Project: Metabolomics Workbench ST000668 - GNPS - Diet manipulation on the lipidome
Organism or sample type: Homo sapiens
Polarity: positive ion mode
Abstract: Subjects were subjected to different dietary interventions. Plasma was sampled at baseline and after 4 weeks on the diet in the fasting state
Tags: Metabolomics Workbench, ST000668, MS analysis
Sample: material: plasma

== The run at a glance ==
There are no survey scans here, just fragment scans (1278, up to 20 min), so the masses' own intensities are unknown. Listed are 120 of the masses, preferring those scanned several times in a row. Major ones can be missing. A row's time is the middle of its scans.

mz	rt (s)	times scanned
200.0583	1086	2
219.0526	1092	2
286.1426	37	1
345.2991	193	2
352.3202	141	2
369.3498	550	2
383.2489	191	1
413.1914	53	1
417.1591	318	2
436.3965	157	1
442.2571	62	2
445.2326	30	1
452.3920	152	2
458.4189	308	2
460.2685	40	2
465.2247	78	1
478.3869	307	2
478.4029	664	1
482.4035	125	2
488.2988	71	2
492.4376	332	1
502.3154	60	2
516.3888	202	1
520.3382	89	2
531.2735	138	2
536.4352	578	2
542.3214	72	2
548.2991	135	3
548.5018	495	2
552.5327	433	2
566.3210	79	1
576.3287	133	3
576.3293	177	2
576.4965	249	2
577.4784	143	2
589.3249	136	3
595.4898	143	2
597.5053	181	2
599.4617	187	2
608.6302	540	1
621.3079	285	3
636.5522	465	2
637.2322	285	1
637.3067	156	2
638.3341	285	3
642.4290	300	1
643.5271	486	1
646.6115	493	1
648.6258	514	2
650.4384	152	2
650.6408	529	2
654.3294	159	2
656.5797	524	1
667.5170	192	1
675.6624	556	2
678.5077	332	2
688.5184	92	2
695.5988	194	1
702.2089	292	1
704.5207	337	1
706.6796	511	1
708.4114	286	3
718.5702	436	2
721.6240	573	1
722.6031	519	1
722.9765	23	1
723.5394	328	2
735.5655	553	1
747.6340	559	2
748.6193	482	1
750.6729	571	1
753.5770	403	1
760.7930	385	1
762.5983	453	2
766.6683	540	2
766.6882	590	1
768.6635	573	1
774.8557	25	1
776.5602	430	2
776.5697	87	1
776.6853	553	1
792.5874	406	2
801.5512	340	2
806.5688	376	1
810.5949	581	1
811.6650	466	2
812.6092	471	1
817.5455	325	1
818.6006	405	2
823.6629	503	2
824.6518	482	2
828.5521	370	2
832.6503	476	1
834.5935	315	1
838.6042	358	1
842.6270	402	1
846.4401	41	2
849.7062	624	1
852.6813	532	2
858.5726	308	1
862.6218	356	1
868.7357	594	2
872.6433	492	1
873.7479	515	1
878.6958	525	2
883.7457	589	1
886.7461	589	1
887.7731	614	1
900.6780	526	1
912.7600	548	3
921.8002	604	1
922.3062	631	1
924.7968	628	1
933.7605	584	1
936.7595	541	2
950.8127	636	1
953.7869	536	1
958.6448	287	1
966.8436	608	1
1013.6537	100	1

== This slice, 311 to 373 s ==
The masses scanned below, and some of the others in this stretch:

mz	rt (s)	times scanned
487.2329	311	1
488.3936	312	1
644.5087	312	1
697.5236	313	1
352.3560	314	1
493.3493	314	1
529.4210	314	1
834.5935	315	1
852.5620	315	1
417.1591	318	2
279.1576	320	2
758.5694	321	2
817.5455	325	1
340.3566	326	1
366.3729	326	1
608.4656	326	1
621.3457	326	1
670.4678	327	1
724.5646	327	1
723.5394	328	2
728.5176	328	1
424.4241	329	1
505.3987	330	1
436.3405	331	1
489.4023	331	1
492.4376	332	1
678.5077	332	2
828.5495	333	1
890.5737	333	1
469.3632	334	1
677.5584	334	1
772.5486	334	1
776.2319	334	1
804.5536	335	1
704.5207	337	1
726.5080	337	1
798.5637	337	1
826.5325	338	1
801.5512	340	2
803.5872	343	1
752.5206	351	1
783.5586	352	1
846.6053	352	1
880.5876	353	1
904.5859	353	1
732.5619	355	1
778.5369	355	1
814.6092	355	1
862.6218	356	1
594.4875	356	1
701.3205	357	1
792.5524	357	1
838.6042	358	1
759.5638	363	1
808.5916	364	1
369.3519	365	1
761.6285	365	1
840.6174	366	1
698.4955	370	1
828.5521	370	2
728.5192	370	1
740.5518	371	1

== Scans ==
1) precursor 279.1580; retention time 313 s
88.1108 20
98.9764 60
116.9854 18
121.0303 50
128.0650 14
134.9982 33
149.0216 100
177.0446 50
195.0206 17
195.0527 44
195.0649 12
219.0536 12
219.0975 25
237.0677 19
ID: Composition C16H23O4+; not identified further. Some main peaks are unassigned, so the spectrum may be mixed.

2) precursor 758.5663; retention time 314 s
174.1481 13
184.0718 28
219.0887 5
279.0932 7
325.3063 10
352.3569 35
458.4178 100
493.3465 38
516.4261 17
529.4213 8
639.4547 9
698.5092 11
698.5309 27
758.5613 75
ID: Likely formula C42H80NO8P ([M+H]+, ion C42H81NO8P+). Estimated probability 0.86.
Fragment ions: 758.5613 = precursor; 698.5092 = C39H73NO7P+ loss of C3H8O; 458.4178 = C27H56NO4+; 352.3569 = C23H46NO+; 184.0718 = C5H15NO4P+; 174.1481 = C9H20NO2+

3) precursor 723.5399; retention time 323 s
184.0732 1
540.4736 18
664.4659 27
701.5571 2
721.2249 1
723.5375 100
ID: Likely formula C39H77N2O6P ([M+Na]+, ion C39H77N2NaO6P+). Estimated probability 0.84.
Fragment ions: 723.5375 = precursor; 664.4659 = C36H68NNaO6P+ loss of C3H9N

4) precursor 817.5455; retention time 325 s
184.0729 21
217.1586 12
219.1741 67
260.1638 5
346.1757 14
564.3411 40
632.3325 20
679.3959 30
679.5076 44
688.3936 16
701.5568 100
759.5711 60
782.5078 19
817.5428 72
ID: Ion formula probably C48H73N4O7+. This scan alone may not settle the call. Estimated probability 0.66.
Fragment ions: 817.5428 = precursor; 782.5078 = C48H68N3O6+ loss of H2O + NH3; 701.5568 = C46H73N2O3+; 688.3936 = C40H54N3O7+; 632.3325 = C36H46N3O7+; 564.3411 = C33H46N3O5+; 346.1757 = C18H24N3O4+; 260.1638 = C16H22NO2+; 219.1741 = C15H23O+; 217.1586 = C15H21O+

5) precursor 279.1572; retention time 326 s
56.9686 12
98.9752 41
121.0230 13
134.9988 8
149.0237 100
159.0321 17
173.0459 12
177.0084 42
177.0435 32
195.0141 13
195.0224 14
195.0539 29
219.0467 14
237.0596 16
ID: Likely formula C16H22O4 ([M+H]+, ion C16H23O4+). Some main peaks are unassigned, so the spectrum may be mixed.

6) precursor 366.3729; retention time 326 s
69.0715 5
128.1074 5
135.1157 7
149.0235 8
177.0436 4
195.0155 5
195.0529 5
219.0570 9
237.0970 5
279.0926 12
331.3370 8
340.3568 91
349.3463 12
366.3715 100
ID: Tentatively the lipid FA 24:1 amide (C24H47NO, [M+H]+). This scan alone may not settle the call. Estimated probability 0.62.
Fragment ions: 366.3715 = precursor; 349.3463 = C24H45O+ loss of NH3; 340.3568 = C22H46NO+ loss of C2H2; 331.3370 = C24H43+ loss of H2O + NH3; 135.1157 = C10H15+; 128.1074 = C7H14NO+

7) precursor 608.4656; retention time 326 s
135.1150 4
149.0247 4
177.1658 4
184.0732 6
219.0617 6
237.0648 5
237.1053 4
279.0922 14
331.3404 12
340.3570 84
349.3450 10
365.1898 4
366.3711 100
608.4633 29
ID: Tentatively the lipid PC O-24:0 (C32H66NO7P, [M+H]+). This scan alone may not settle the call. Estimated probability 0.51.
Fragment ions: 608.4633 = precursor; 366.3711 = C24H48NO+; 349.3450 = C24H45O+; 340.3570 = C22H46NO+; 219.0617 = C5H16O7P+; 184.0732 = C5H15NO4P+

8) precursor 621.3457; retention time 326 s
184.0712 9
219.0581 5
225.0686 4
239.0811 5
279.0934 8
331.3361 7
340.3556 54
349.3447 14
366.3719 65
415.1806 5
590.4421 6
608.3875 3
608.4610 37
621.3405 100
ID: Reads as siloxane background ion. This scan alone may not settle the call. Estimated probability 0.81.

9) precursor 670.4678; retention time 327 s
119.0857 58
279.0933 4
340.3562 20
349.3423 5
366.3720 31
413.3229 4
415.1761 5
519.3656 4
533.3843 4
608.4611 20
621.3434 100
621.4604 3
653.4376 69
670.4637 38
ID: Ion formula probably C40H64NO7+. This scan alone may not settle the call. Estimated probability 0.84.
Fragment ions: 670.4637 = precursor; 653.4376 = C40H61O7+ loss of NH3; 415.1761 = C23H27O7+; 366.3720 = C24H48NO+; 340.3562 = C22H46NO+; 119.0857 = C9H11+

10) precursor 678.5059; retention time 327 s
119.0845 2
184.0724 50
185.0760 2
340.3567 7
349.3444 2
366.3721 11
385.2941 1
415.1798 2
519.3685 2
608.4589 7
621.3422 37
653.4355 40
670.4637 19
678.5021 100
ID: Lipid: PC 28:0 (C36H72NO8P, [M+H]+). Only the total of carbons and double bonds is known.
Fragment ions: 678.5021 = precursor; 366.3721 = C24H48NO+; 340.3567 = C22H46NO+; 184.0724 = C5H15NO4P+; 119.0845 = C9H11+

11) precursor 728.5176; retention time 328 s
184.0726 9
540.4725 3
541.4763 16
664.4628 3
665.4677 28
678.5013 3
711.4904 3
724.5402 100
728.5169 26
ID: Ion formula probably C40H75NO8P+. This scan alone may not settle the call. Some main peaks are unassigned, so the spectrum may be mixed.

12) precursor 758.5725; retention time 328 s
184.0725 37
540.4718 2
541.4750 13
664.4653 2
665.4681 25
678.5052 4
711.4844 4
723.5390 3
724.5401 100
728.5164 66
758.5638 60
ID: Likely formula C42H80NO8P ([M+H]+, ion C42H81NO8P+). This scan alone may not settle the call. Estimated probability 0.73.
Fragment ions: 758.5638 = precursor; 728.5164 = C40H75NO8P+ loss of C2H6; 724.5401 = C42H77O7P+•; 541.4750 = C33H66O3P+; 184.0725 = C5H15NO4P+

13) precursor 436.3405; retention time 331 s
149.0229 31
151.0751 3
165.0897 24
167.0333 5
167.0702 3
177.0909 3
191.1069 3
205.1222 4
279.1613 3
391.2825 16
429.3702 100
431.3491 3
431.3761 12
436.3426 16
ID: Ion formula probably C26H46NO4+. Some main peaks are unassigned, so the spectrum may be mixed.

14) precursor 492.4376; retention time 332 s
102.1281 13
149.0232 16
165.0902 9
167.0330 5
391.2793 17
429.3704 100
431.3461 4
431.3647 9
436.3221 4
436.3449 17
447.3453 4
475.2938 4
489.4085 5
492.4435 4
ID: Formula candidates: C31H58NO3+ 0.52. Assuming C31H58NO3+: assigned ions: 429.3704 C29H49O2+, 165.0902 C10H13O2+, 102.1281 C6H16N+.

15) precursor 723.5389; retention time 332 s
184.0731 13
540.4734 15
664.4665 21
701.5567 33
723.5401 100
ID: Composition C39H77N2NaO6P+; not identified further. Estimated probability 0.97. Likely class: Sphingolipids.
Fragment ions: 723.5401 = precursor; 664.4665 = C36H68NNaO6P+ loss of C3H9N

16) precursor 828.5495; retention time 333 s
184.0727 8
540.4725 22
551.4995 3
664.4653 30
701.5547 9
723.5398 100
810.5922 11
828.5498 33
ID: Ion formula probably C48H79NO8P+.

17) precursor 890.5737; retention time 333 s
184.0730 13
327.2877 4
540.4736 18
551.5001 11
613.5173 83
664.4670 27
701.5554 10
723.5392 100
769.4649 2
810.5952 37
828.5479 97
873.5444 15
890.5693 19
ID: Composition C46H85NO13P+; not identified further. Estimated probability 0.90.
Fragment ions: 890.5693 = precursor; 873.5444 = C46H82O13P+ loss of NH3; 723.5392 = C42H75O9+; 701.5554 = C40H77O9+; 664.4670 = C38H67NO6P+; 613.5173 = C40H69O4+; 551.5001 = C35H67O4+; 327.2877 = C20H39O3+; 184.0730 = C5H15NO4P+

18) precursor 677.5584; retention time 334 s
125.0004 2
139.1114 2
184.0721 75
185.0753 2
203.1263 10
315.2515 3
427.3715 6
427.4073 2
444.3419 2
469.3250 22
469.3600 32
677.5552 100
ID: Lipid: SM 32:0;O2 (C37H77N2O6P, [M+H]+).
Fragment ions: 677.5552 = precursor; 184.0721 = C5H15NO4P+

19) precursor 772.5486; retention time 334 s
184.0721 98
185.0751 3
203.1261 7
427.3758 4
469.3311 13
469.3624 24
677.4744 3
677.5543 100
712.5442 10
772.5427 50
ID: Ion formula probably C42H79NO9P+. Estimated probability 0.71.
Fragment ions: 772.5427 = precursor; 469.3624 = C24H54O6P+; 469.3311 = C26H48NO4P+•; 427.3758 = C26H51O4+; 203.1261 = C10H19O4+; 184.0721 = C5H15NO4P+

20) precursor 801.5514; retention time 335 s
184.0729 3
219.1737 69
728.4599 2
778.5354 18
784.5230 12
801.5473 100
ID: [M+NH4]+ of C48H69N3O6; a weak lead is Irganox 3114, CC(C)(C)c1cc(Cn2c(=O)n(Cc3cc(C(C)(C)C)c(O)c(C(C)(C)C)c3)c(=O)n(Cc3cc(C(C)(C)C)c(O)c(C(C)(C)C)c3)c2=O)cc(C(C)(C)C)c1O or something close to it. Estimated probability 0.52.
Possible structures for C48H69N3O6 [M+NH4]+ (probability): Irganox 3114, CC(C)(C)c1cc(Cn2c(=O)n(Cc3cc(C(C)(C)C)c(O)c(C(C)(C)C)c3)c(=O)n(Cc3cc(C(C)(C)C)c(O)c(C(C)(C)C)c3)c2=O)cc(C(C)(C)C)c1O: 0.49; not listed: 0.51
Fragment ions: 801.5473 = precursor; 784.5230 = C48H70N3O6+ loss of NH3; 219.1737 = C15H23O+

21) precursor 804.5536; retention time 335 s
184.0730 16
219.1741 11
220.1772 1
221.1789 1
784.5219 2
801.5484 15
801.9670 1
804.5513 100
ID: Level 3: PC 38:7 | C46H78NO8P | [M+H]+.
Fragment ions: 804.5513 = precursor; 219.1741 = C15H23O+; 184.0730 = C5H15NO4P+

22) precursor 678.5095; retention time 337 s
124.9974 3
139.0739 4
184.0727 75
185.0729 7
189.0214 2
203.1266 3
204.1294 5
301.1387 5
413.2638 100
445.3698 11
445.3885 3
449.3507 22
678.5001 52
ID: Likely formula C36H72NO8P ([M+H]+, ion C36H73NO8P+). This scan alone may not settle the call. Estimated probability 0.87.
Fragment ions: 678.5001 = precursor; 413.2638 = C19H42O7P+; 301.1387 = C11H26O7P+; 184.0727 = C5H15NO4P+

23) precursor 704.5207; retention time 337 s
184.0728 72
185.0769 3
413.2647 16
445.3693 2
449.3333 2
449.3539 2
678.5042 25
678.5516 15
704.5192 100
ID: Lipid: PC 30:1 (C38H74NO8P, [M+H]+).
Fragment ions: 704.5192 = precursor; 678.5042 = C36H73NO8P+ loss of C2H2; 413.2647 = C19H42O7P+; 184.0728 = C5H15NO4P+

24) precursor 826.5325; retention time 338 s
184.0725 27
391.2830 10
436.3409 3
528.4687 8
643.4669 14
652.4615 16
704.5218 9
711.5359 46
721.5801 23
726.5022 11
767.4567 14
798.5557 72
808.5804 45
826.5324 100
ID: Elutes with scan 21, and together they fit one molecule, C46H78NO8P, as [M+H]+ there and [M+Na]+ here. The ion is then C46H78NNaO8P+.

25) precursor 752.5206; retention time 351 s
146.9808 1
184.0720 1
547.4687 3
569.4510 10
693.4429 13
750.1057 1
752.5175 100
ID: Likely formula C40H76NO8P ([M+Na]+, ion C40H76NNaO8P+). Estimated probability 0.98.
Fragment ions: 752.5175 = precursor; 693.4429 = C37H67NaO8P+ loss of C3H9N; 146.9808 = C2H5NaO4P+

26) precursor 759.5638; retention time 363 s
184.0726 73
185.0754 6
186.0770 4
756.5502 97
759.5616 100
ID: Ion formula probably C41H80N2O8P+.

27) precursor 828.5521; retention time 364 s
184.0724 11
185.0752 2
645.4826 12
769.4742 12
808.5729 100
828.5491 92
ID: Ion formula probably C46H80NNaO8P+.

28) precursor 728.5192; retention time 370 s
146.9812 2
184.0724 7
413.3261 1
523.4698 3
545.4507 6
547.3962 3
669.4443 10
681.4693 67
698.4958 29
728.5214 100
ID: Likely formula C40H74NO8P ([M+H]+, ion C40H75NO8P+). Estimated probability 0.83. Likely class: Glycerophospholipids. This scan alone may not settle the call.
Fragment ions: 728.5214 = precursor; 681.4693 = C38H68NO7P+•; 669.4443 = C37H66O8P+ loss of C3H9N; 523.4698 = C33H63O4+; 184.0724 = C5H15NO4P+

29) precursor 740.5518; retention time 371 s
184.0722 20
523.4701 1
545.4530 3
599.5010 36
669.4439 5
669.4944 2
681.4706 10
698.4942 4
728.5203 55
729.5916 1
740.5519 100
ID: Ion formula probably C42H79NO7P+. This scan alone may not settle the call.

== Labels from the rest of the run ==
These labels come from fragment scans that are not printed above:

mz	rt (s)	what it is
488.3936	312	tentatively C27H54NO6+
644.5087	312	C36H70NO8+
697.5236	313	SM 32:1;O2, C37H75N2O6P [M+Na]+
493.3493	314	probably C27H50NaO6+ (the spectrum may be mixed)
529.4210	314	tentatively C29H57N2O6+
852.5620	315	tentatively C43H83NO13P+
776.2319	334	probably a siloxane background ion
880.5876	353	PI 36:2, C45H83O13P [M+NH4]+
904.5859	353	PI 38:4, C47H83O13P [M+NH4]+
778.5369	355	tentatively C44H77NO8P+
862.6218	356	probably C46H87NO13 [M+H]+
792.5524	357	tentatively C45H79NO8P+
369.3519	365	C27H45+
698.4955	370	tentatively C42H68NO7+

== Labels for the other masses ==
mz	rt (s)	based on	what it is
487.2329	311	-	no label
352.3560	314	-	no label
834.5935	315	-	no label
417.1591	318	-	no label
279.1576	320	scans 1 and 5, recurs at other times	probably C16H22O4 [M+H]+ (the spectrum may be mixed) (perhaps background, or a peak's tail)
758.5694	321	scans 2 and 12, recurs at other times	probably C42H80NO8P [M+H]+ (perhaps background, or a peak's tail)
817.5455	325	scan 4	tentatively C48H73N4O7+
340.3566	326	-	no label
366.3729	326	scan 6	tentatively FA 24:1 amide, C24H47NO [M+H]+, usually a lab contaminant
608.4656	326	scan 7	tentatively PC O-24:0, C32H66NO7P [M+H]+
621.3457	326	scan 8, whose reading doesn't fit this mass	no label
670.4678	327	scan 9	tentatively C40H64NO7+
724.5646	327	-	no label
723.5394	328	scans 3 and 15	probably C39H77N2O6P [M+Na]+
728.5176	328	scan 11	tentatively C40H75NO8P+ (the spectrum may be mixed)
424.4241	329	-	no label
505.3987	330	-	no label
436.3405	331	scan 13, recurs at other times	tentatively C26H46NO4+ (the spectrum may be mixed) (perhaps background, or a peak's tail)
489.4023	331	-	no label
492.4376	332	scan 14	no label
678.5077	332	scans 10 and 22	PC 28:0, C36H72NO8P [M+H]+
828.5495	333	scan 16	tentatively C48H79NO8P+
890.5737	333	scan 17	C46H85NO13P+
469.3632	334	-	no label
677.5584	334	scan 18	SM 32:0;O2, C37H77N2O6P [M+H]+
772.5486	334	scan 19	tentatively C42H79NO9P+
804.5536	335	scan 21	PC 38:7, C46H78NO8P [M+H]+
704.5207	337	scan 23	PC 30:1, C38H74NO8P [M+H]+
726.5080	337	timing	probably [M+Na]+ of the molecule that gives 704.5207 (PC 30:1)
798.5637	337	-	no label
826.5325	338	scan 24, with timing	probably [M+Na]+ of the molecule that gives 804.5536 (PC 38:7)
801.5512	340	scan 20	tentatively Irganox 3114 or an isomer, C48H69N3O6 [M+NH4]+, usually a lab contaminant
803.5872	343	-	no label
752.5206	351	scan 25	probably C40H76NO8P [M+Na]+
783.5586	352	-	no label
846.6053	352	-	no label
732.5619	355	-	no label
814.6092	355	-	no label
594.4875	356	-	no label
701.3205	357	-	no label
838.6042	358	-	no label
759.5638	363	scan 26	tentatively C41H80N2O8P+
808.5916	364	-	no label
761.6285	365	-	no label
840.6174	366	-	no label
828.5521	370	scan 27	tentatively C46H80NNaO8P+
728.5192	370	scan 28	probably C40H74NO8P [M+H]+
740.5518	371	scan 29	tentatively C42H79NO7P+

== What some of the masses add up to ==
- At 335 s, 2 masses probably come from one molecule, PC 38:7 (C46H78NO8P): 804.5536 [M+H]+ and 826.5325 [M+Na]+.
- At 337 s, 2 masses probably come from one molecule, PC 30:1 (C38H74NO8P): 704.5207 [M+H]+ and 726.5080 [M+Na]+.